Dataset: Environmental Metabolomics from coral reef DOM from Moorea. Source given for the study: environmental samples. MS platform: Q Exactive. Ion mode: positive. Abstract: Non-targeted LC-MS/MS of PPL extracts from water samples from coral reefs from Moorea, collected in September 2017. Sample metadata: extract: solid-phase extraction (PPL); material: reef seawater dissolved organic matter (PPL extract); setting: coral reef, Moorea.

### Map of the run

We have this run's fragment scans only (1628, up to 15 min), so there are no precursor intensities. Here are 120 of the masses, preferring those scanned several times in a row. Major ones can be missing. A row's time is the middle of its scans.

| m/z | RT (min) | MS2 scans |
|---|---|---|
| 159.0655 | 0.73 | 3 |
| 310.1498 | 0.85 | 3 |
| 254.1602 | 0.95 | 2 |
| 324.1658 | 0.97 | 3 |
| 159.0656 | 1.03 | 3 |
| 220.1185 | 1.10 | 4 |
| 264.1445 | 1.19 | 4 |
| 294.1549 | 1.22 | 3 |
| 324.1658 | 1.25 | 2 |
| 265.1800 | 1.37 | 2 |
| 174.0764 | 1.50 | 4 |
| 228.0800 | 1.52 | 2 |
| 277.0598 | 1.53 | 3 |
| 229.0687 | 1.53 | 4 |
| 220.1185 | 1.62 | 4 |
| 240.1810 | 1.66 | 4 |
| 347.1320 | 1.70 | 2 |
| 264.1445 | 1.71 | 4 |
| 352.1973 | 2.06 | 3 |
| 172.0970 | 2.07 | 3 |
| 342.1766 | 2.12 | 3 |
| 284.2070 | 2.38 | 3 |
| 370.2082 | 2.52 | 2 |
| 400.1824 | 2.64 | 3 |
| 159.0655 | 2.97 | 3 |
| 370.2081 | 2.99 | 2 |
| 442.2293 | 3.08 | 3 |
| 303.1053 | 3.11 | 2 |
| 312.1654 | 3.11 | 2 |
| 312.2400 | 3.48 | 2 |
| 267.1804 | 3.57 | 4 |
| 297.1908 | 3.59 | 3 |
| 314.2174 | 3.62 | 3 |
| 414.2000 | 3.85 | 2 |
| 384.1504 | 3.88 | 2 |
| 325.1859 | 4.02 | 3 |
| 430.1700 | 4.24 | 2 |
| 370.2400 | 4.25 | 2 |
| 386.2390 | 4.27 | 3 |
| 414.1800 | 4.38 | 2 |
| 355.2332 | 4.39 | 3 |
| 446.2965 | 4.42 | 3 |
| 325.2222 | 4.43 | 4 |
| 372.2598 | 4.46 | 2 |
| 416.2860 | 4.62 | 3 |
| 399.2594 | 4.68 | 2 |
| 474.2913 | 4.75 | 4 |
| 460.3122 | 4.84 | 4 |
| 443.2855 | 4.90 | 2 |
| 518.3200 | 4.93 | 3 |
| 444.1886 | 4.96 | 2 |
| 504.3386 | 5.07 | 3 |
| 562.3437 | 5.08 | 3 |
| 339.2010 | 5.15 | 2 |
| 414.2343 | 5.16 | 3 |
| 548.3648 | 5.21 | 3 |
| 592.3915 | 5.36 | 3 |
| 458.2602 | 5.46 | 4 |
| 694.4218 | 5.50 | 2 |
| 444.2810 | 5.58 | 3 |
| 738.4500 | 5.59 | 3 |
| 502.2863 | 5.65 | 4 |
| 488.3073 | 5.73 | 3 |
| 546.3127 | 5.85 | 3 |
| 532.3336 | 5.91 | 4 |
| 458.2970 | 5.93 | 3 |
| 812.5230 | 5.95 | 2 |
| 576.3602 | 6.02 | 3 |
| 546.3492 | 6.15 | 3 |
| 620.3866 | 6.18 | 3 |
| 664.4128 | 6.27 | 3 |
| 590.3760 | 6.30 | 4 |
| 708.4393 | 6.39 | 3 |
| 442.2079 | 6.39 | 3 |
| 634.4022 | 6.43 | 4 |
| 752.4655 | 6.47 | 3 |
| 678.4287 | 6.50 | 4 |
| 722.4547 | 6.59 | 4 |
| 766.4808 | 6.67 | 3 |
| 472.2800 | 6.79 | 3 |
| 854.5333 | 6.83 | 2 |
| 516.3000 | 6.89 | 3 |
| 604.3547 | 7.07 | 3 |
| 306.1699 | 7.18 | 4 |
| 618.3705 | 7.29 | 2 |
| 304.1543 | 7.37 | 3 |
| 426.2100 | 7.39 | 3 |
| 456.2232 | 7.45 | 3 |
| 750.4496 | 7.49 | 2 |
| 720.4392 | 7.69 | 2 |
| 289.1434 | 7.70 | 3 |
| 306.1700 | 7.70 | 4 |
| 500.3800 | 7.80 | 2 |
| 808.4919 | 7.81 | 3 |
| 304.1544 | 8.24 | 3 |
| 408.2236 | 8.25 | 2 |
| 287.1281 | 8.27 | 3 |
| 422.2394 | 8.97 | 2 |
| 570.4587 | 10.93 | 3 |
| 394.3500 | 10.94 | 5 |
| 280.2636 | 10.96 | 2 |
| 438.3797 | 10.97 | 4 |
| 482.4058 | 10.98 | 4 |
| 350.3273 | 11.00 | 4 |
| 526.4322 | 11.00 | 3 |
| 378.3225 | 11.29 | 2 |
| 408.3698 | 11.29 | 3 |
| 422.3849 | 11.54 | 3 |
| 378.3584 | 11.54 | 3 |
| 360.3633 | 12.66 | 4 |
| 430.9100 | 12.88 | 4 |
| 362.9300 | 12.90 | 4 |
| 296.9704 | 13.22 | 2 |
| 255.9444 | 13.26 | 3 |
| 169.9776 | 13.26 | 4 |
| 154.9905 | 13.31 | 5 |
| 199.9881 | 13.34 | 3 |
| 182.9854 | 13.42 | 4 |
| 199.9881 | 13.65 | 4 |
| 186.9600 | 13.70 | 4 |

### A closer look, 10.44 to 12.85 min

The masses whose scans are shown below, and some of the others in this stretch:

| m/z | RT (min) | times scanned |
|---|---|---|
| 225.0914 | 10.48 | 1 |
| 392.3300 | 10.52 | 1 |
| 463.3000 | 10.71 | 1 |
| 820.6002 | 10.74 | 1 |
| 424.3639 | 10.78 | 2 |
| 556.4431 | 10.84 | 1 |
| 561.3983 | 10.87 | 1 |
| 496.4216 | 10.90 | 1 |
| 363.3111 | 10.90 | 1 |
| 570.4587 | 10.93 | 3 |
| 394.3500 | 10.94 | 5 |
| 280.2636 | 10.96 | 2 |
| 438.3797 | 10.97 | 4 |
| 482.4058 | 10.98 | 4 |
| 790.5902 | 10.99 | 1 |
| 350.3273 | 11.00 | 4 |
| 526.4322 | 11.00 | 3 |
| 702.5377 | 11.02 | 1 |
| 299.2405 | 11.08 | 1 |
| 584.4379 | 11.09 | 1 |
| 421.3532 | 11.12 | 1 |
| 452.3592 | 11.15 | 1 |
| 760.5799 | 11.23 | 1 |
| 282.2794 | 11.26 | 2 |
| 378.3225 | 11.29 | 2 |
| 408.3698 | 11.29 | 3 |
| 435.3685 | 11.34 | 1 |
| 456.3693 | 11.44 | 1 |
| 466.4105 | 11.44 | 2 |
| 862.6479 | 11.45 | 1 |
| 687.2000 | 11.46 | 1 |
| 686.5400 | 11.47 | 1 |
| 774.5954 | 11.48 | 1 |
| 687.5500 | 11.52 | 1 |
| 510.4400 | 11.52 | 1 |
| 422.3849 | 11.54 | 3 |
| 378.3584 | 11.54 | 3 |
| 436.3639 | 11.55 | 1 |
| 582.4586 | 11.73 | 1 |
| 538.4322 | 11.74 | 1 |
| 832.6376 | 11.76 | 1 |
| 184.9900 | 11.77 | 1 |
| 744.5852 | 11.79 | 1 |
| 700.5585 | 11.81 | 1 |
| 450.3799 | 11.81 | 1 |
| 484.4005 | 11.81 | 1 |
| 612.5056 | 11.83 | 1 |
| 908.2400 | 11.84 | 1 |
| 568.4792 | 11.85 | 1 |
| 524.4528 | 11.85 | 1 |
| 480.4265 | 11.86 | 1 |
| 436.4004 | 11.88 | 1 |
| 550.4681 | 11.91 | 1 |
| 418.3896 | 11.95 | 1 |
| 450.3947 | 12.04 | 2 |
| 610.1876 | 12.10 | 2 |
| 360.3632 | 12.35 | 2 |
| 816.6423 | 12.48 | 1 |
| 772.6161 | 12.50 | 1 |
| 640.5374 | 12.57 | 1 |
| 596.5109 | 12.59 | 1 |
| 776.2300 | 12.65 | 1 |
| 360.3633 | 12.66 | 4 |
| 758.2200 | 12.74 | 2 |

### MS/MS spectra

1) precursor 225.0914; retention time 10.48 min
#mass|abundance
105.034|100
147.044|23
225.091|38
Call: Likely Dibenzoylmethane, O=C(CC(=O)c1ccccc1)c1ccccc1 (C15H12O2, [M+H]+).
Assigned peaks: 225.091 precursor; 147.044 C9H7O2+ (*C(=O)CC(=O)c1ccccc1); 105.034 C7H5O+ benzoyl
Ranked candidates for C15H12O2 [M+H]+: Dibenzoylmethane, O=C(CC(=O)c1ccccc1)c1ccccc1: 75%; not listed: 25%

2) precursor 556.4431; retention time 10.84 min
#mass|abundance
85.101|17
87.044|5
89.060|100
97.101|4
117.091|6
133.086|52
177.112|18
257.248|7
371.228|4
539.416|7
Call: Tentatively Octaethylene glycol monododecyl ether, CCCCCCCCCCCCOCCOCCOCCOCCOCCOCCOCCOCCO or a related isomer (C28H58O9, [M+NH4]+). Class: Organooxygen compounds.
Assigned peaks: 539.416 C28H59O9+ (loss of NH3); 371.228 C16H35O9+; 257.248 C16H33O2+; 177.112 C8H17O4+; 117.091 C6H13O2+; 97.101 C7H13+; 89.060 C4H9O2+; 87.044 C4H7O2+; 85.101 C6H13+

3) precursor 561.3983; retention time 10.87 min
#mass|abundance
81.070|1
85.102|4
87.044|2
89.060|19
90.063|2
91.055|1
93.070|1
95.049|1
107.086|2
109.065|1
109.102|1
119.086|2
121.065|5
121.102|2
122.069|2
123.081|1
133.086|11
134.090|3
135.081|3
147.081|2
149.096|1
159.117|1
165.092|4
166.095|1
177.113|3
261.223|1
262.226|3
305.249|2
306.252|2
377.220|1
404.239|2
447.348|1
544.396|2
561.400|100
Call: Elutes with scan 2, and together they fit one molecule, C28H58O9, as [M+NH4]+ there and [M+Na]+ here. So this ion is probably C28H58NaO9+.
Assigned peaks: 561.400 precursor; 305.249 C20H33O2+; 261.223 C18H29O+; 177.113 C8H17O4+; 165.092 C10H13O2+; 159.117 C12H15+; 149.096 C10H13O+; 147.081 C10H11O+; 135.081 C9H11O+; 123.081 C8H11O+; 121.102 C9H13+; 121.065 C8H9O+; 119.086 C9H11+; 109.102 C8H13+; 109.065 C7H9O+; 107.086 C8H11+; 95.049 C6H7O+; 93.070 C7H9+; 91.055 C7H7+; 89.060 C4H9O2+; 87.044 C4H7O2+; 85.102 C6H13+; 81.070 C6H9+

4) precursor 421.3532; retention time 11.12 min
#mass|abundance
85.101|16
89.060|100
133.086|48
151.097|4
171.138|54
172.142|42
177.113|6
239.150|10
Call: Likely formula C23H48O6 ([M+H]+, ion C23H49O6+).
Assigned peaks: 239.150 C10H23O6+; 171.138 C10H19O2+; 151.097 C6H15O4+; 85.101 C6H13+
Ranked candidates for C23H48O6 [M+H]+: 2-[2-[2-[2-(2-tridecoxyethoxy)ethoxy]ethoxy]ethoxy]ethanol, CCCCCCCCCCCCCOCCOCCOCCOCCOCCO: 26%; not listed: 74%

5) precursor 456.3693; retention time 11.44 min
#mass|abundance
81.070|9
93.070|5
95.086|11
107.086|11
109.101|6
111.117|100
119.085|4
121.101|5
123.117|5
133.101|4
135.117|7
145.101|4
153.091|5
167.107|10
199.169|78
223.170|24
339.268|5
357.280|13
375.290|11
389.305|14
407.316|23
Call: Best ion formula, uncertain: C26H50NO5+.
Assigned peaks: 407.316 C25H43O4+; 389.305 C25H41O3+; 375.290 C24H39O3+; 357.280 C24H37O2+; 339.268 C24H35O+; 223.170 C14H23O2+; 199.169 C12H23O2+; 167.107 C10H15O2+; 153.091 C9H13O2+; 145.101 C11H13+; 135.117 C10H15+; 123.117 C9H15+; 121.101 C9H13+; 119.085 C9H11+; 111.117 C8H15+; 109.101 C8H13+; 107.086 C8H11+; 95.086 C7H11+; 93.070 C7H9+; 81.070 C6H9+

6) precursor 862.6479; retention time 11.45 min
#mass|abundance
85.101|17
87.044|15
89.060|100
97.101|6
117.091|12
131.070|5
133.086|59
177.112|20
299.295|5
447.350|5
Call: Likely formula C43H88O15 ([M+NH4]+, ion C43H92NO15+). Class: Organooxygen compounds.
Assigned peaks: 299.295 C19H39O2+; 177.112 C8H17O4+; 131.070 C6H11O3+; 117.091 C6H13O2+; 97.101 C7H13+; 89.060 C4H9O2+; 87.044 C4H7O2+; 85.101 C6H13+

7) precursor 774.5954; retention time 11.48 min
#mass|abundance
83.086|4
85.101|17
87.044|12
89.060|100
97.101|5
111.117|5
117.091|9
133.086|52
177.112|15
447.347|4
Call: Likely formula C39H80O13 ([M+NH4]+, ion C39H84NO13+). Class: Organooxygen compounds.
Assigned peaks: 177.112 C8H17O4+; 117.091 C6H13O2+; 111.117 C8H15+; 97.101 C7H13+; 89.060 C4H9O2+; 87.044 C4H7O2+; 85.101 C6H13+; 83.086 C6H11+
Ranked candidates for C39H80O13 [M+NH4]+: CCCCCCCCCCCCCCCOCCOCCOCCOCCOCCOCCOCCOCCOCCOCCOCCOCCO: 49%; not listed: 51%

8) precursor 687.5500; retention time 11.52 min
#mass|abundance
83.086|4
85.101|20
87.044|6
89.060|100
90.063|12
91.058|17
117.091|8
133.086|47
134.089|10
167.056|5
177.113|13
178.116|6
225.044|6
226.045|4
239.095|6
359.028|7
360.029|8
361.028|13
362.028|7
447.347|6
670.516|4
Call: By mass alone: 117.091 C6H13O2+, 89.060 C4H9O2+, 87.044 C4H7O2+, 85.101 C6H13+. No confident formula. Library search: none.

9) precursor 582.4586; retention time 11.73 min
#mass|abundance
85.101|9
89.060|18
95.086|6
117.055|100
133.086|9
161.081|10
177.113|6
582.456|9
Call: [M+NH4]+ of C30H60O9; probably CCCCCCCCCCCCCCCOCCOCCOCCOCCOCCOCCOCC(=O)OC or a near isomer. Class: Carboxylic acids and derivatives.
Assigned peaks: 582.456 precursor; 177.113 C8H17O4+; 161.081 C7H13O4+; 117.055 C5H9O3+; 95.086 C7H11+; 89.060 C4H9O2+; 85.101 C6H13+

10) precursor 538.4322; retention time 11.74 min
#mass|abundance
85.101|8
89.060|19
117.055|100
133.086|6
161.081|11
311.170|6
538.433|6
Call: [M+NH4]+ of C28H56O8; probably CCCCCCCCCCCCCCCOCCOCCOCCOCCOCCOCC(=O)OC or a near isomer.
Assigned peaks: 538.433 precursor; 311.170 C13H27O8+; 161.081 C7H13O4+; 117.055 C5H9O3+; 85.101 C6H13+

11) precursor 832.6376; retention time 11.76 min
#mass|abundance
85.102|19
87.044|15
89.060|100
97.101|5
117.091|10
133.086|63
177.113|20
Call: Likely formula C42H86O14 ([M+NH4]+, ion C42H90NO14+).
Assigned peaks: 177.113 C8H17O4+; 117.091 C6H13O2+; 97.101 C7H13+; 89.060 C4H9O2+; 87.044 C4H7O2+; 85.102 C6H13+

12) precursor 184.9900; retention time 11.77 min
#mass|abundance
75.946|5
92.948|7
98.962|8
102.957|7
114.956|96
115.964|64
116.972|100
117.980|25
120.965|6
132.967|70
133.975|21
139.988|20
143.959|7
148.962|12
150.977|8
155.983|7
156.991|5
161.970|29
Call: Reads as inorganic or metal-containing ion.

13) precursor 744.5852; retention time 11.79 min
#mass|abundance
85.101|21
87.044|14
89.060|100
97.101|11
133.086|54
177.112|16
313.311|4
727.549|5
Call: Tentatively CCCCCCCCCCCCCCCCOCCOCCOCCOCCOCCOCCOCCOCCOCCOCCOCCO or a related isomer (C38H78O12, [M+NH4]+).
Assigned peaks: 313.311 C20H41O2+; 177.112 C8H17O4+; 97.101 C7H13+; 89.060 C4H9O2+; 87.044 C4H7O2+; 85.101 C6H13+

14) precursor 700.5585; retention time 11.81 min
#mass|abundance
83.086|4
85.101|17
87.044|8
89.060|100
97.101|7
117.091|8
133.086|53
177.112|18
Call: Likely formula C36H74O11 ([M+NH4]+, ion C36H78NO11+). Class: Organooxygen compounds.
Assigned peaks: 177.112 C8H17O4+; 117.091 C6H13O2+; 97.101 C7H13+; 89.060 C4H9O2+; 87.044 C4H7O2+; 85.101 C6H13+; 83.086 C6H11+
Ranked candidates for C36H74O11 [M+NH4]+: CCCCCCCCCCCCCCCCOCCOCCOCCOCCOCCOCCOCCOCCOCCOCCO: 50%; not listed: 50%

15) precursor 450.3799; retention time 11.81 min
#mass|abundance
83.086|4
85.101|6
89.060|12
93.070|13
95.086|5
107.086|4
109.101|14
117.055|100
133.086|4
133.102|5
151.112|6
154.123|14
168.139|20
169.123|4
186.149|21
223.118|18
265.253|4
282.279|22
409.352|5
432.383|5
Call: Best ion formula, uncertain: C24H52NO6+.
Assigned peaks: 223.118 C9H19O6+; 186.149 C10H20NO2+; 169.123 C10H17O2+; 168.139 C10H18NO+; 154.123 C9H16NO+; 151.112 C10H15O+; 117.055 C5H9O3+; 109.101 C8H13+; 107.086 C8H11+; 95.086 C7H11+; 93.070 C7H9+; 85.101 C6H13+; 83.086 C6H11+

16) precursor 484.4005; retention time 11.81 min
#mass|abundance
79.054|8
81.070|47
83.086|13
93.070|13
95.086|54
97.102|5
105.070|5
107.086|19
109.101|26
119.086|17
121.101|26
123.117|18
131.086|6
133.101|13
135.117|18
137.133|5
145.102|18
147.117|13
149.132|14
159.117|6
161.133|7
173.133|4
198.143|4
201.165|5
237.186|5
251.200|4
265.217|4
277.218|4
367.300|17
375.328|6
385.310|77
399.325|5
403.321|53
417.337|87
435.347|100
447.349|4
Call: The ion is C28H54NO5+.
Assigned peaks: 435.347 C27H47O4+; 417.337 C27H45O3+; 403.321 C26H43O3+; 385.310 C26H41O2+; 367.300 C26H39O+; 265.217 C17H29O2+; 251.200 C16H27O2+; 237.186 C15H25O2+; 201.165 C15H21+; 173.133 C13H17+; 161.133 C12H17+; 159.117 C12H15+; 149.132 C11H17+; 147.117 C11H15+; 145.102 C11H13+; 137.133 C10H17+; 135.117 C10H15+; 131.086 C10H11+; 123.117 C9H15+; 121.101 C9H13+; 119.086 C9H11+; 109.101 C8H13+; 107.086 C8H11+; 105.070 C8H9+; 97.102 C7H13+; 95.086 C7H11+; 93.070 C7H9+; 83.086 C6H11+; 81.070 C6H9+; 79.054 C6H7+

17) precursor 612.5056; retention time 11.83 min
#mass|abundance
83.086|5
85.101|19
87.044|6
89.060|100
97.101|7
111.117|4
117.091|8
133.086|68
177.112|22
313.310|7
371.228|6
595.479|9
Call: Tentatively CCCCCCCCCCCCCCCCOCCOCCOCCOCCOCCOCCOCCOCCO or a related isomer (C32H66O9, [M+NH4]+).
Assigned peaks: 595.479 C32H67O9+ (loss of NH3); 371.228 C16H35O9+; 313.310 C20H41O2+; 117.091 C6H13O2+; 111.117 C8H15+; 97.101 C7H13+; 87.044 C4H7O2+; 85.101 C6H13+; 83.086 C6H11+

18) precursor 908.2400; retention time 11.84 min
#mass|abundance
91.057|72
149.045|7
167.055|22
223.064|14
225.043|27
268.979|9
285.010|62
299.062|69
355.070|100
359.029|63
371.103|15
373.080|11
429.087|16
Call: Reads as siloxane background ion.

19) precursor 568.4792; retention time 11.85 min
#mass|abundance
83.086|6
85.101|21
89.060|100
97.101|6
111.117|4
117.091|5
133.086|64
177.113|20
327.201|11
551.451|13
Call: Tentatively CCCCCCCCCCCCCCCCOCCOCCOCCOCCOCCOCCOCCO or a related isomer (C30H62O8, [M+NH4]+).
Assigned peaks: 551.451 C30H63O8+ (loss of NH3); 327.201 C14H31O8+; 117.091 C6H13O2+; 111.117 C8H15+; 97.101 C7H13+; 85.101 C6H13+; 83.086 C6H11+

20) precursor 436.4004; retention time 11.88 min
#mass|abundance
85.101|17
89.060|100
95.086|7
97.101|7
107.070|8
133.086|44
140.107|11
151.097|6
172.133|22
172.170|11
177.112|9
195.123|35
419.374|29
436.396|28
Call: The ion is C24H54NO5+. Class: Organooxygen compounds.
Assigned peaks: 436.396 precursor; 419.374 C24H51O5+ (loss of NH3); 195.123 C8H19O5+; 172.170 C10H22NO+; 172.133 C9H18NO2+; 151.097 C6H15O4+; 107.070 C4H11O3+; 97.101 C7H13+; 95.086 C7H11+; 85.101 C6H13+

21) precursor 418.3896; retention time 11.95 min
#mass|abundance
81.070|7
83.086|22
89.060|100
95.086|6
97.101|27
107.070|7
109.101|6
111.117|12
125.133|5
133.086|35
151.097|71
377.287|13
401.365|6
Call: Likely formula C24H48O4 ([M+NH4]+, ion C24H52NO4+).
Assigned peaks: 151.097 C6H15O4+; 125.133 C9H17+; 111.117 C8H15+; 109.101 C8H13+; 107.070 C4H11O3+; 97.101 C7H13+; 95.086 C7H11+; 83.086 C6H11+; 81.070 C6H9+
Ranked candidates for C24H48O4 [M+NH4]+: 2-[2-[2-[(Z)-octadec-9-enoxy]ethoxy]ethoxy]ethanol, CCCCCCCCC=CCCCCCCCCOCCOCCOCCO: 44%; not listed: 56%

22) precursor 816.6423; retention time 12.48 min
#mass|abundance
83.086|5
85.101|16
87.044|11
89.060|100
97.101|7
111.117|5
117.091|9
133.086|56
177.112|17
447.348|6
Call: Likely formula C42H86O13 ([M+NH4]+, ion C42H90NO13+).
Assigned peaks: 447.348 C28H47O4+; 177.112 C8H17O4+; 117.091 C6H13O2+; 111.117 C8H15+; 97.101 C7H13+; 89.060 C4H9O2+; 87.044 C4H7O2+; 85.101 C6H13+; 83.086 C6H11+

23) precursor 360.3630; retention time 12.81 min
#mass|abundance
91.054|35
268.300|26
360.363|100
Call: [M]+ of C25H46N: Cetalkonium, CCCCCCCCCCCCCCCC[N+](C)(C)Cc1ccccc1, or an isomer much like it.
Assigned peaks: 360.363 precursor; 268.300 C18H38N+ (loss of C7H8); 91.054 C7H7+

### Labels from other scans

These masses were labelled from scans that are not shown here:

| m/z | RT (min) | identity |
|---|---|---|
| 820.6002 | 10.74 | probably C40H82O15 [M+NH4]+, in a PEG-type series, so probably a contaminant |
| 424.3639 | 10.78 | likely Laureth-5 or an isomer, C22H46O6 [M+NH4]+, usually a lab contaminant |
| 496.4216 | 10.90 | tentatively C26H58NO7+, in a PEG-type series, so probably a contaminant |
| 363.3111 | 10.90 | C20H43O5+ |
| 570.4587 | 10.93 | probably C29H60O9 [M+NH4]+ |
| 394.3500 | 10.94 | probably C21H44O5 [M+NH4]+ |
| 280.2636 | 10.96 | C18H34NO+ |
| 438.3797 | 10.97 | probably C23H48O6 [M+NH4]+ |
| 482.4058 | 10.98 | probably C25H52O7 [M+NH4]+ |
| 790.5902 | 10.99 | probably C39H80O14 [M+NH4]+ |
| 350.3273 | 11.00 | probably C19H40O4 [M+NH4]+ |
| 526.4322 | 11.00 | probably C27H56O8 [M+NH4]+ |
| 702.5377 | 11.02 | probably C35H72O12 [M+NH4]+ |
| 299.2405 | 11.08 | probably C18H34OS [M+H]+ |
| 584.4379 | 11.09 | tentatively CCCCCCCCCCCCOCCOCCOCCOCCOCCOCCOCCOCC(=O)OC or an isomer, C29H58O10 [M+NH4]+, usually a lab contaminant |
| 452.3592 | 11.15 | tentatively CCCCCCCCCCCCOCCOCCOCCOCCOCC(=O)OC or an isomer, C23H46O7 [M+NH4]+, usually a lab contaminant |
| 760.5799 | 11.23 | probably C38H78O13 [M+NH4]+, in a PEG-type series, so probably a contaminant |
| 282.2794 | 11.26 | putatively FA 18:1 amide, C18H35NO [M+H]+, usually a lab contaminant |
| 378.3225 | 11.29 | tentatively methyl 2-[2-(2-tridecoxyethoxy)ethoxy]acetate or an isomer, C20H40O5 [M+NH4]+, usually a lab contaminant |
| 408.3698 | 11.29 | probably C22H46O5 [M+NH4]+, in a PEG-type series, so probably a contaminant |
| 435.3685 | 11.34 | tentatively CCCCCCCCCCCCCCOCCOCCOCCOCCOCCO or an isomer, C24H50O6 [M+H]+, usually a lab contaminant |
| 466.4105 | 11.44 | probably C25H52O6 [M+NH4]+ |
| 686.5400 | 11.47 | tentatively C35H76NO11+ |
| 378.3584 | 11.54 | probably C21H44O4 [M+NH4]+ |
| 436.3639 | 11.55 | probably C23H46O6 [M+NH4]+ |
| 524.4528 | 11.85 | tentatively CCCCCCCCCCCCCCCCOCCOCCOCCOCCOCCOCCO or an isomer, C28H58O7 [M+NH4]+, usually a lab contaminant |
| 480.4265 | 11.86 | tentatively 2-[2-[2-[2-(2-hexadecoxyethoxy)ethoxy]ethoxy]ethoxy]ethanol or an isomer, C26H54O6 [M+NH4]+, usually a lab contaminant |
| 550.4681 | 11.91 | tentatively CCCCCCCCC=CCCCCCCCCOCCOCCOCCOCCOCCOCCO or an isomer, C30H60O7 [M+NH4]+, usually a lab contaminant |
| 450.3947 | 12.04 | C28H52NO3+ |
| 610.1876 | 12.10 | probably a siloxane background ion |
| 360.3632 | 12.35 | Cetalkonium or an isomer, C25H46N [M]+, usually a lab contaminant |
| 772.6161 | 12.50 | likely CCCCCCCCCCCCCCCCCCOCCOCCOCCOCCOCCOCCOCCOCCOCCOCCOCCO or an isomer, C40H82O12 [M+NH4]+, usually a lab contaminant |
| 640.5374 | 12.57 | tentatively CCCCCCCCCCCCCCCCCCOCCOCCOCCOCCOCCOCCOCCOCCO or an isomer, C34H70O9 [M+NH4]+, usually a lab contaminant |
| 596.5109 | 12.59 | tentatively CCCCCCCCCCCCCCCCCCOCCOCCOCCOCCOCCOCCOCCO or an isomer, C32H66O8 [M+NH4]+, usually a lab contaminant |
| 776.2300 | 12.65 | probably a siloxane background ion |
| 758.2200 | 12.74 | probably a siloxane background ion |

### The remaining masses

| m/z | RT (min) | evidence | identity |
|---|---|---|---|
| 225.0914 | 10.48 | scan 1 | likely Dibenzoylmethane, C15H12O2 [M+H]+ |
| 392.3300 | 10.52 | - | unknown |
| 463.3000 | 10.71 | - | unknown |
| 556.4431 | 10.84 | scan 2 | tentatively Octaethylene glycol monododecyl ether or an isomer, C28H58O9 [M+NH4]+, usually a lab contaminant |
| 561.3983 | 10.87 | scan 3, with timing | probably [M+Na]+ of the molecule that gives 556.4431 (tentatively Octaethylene glycol monododecyl ether or an isomer), usually a lab contaminant |
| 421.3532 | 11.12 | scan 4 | probably C23H48O6 [M+H]+ |
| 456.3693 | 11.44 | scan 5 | tentatively C26H50NO5+ |
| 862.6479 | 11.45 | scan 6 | probably C43H88O15 [M+NH4]+ |
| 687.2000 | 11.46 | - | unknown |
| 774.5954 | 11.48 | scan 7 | probably C39H80O13 [M+NH4]+ |
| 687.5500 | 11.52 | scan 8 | unknown |
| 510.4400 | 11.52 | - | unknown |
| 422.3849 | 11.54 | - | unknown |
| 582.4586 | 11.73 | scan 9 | likely CCCCCCCCCCCCCCCOCCOCCOCCOCCOCCOCCOCC(=O)OC or an isomer, C30H60O9 [M+NH4]+, usually a lab contaminant |
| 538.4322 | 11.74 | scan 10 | likely CCCCCCCCCCCCCCCOCCOCCOCCOCCOCCOCC(=O)OC or an isomer, C28H56O8 [M+NH4]+, usually a lab contaminant |
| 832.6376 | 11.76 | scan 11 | probably C42H86O14 [M+NH4]+ |
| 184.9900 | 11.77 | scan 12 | probably an inorganic or metal-containing ion |
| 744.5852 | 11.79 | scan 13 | tentatively CCCCCCCCCCCCCCCCOCCOCCOCCOCCOCCOCCOCCOCCOCCOCCOCCO or an isomer, C38H78O12 [M+NH4]+, usually a lab contaminant |
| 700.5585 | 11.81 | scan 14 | probably C36H74O11 [M+NH4]+ |
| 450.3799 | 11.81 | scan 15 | tentatively C24H52NO6+ |
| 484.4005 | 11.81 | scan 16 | C28H54NO5+ |
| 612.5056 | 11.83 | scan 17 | tentatively CCCCCCCCCCCCCCCCOCCOCCOCCOCCOCCOCCOCCOCCO or an isomer, C32H66O9 [M+NH4]+, usually a lab contaminant |
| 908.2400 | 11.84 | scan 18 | probably a siloxane background ion |
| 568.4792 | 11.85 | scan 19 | tentatively CCCCCCCCCCCCCCCCOCCOCCOCCOCCOCCOCCOCCO or an isomer, C30H62O8 [M+NH4]+, usually a lab contaminant |
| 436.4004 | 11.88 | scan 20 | C24H54NO5+, in a PEG-type series, so probably a contaminant |
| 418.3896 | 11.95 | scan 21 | probably C24H48O4 [M+NH4]+, in a PEG-type series, so probably a contaminant |
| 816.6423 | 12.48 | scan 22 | probably C42H86O13 [M+NH4]+, in a PEG-type series, so probably a contaminant |
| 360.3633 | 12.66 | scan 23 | Cetalkonium or an isomer, C25H46N [M]+, usually a lab contaminant |

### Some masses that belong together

- At 10.84 min, 2 masses probably come from one molecule, tentatively Octaethylene glycol monododecyl ether or an isomer (C28H58O9), usually a lab contaminant: 556.4431 [M+NH4]+ and 561.3983 [M+Na]+.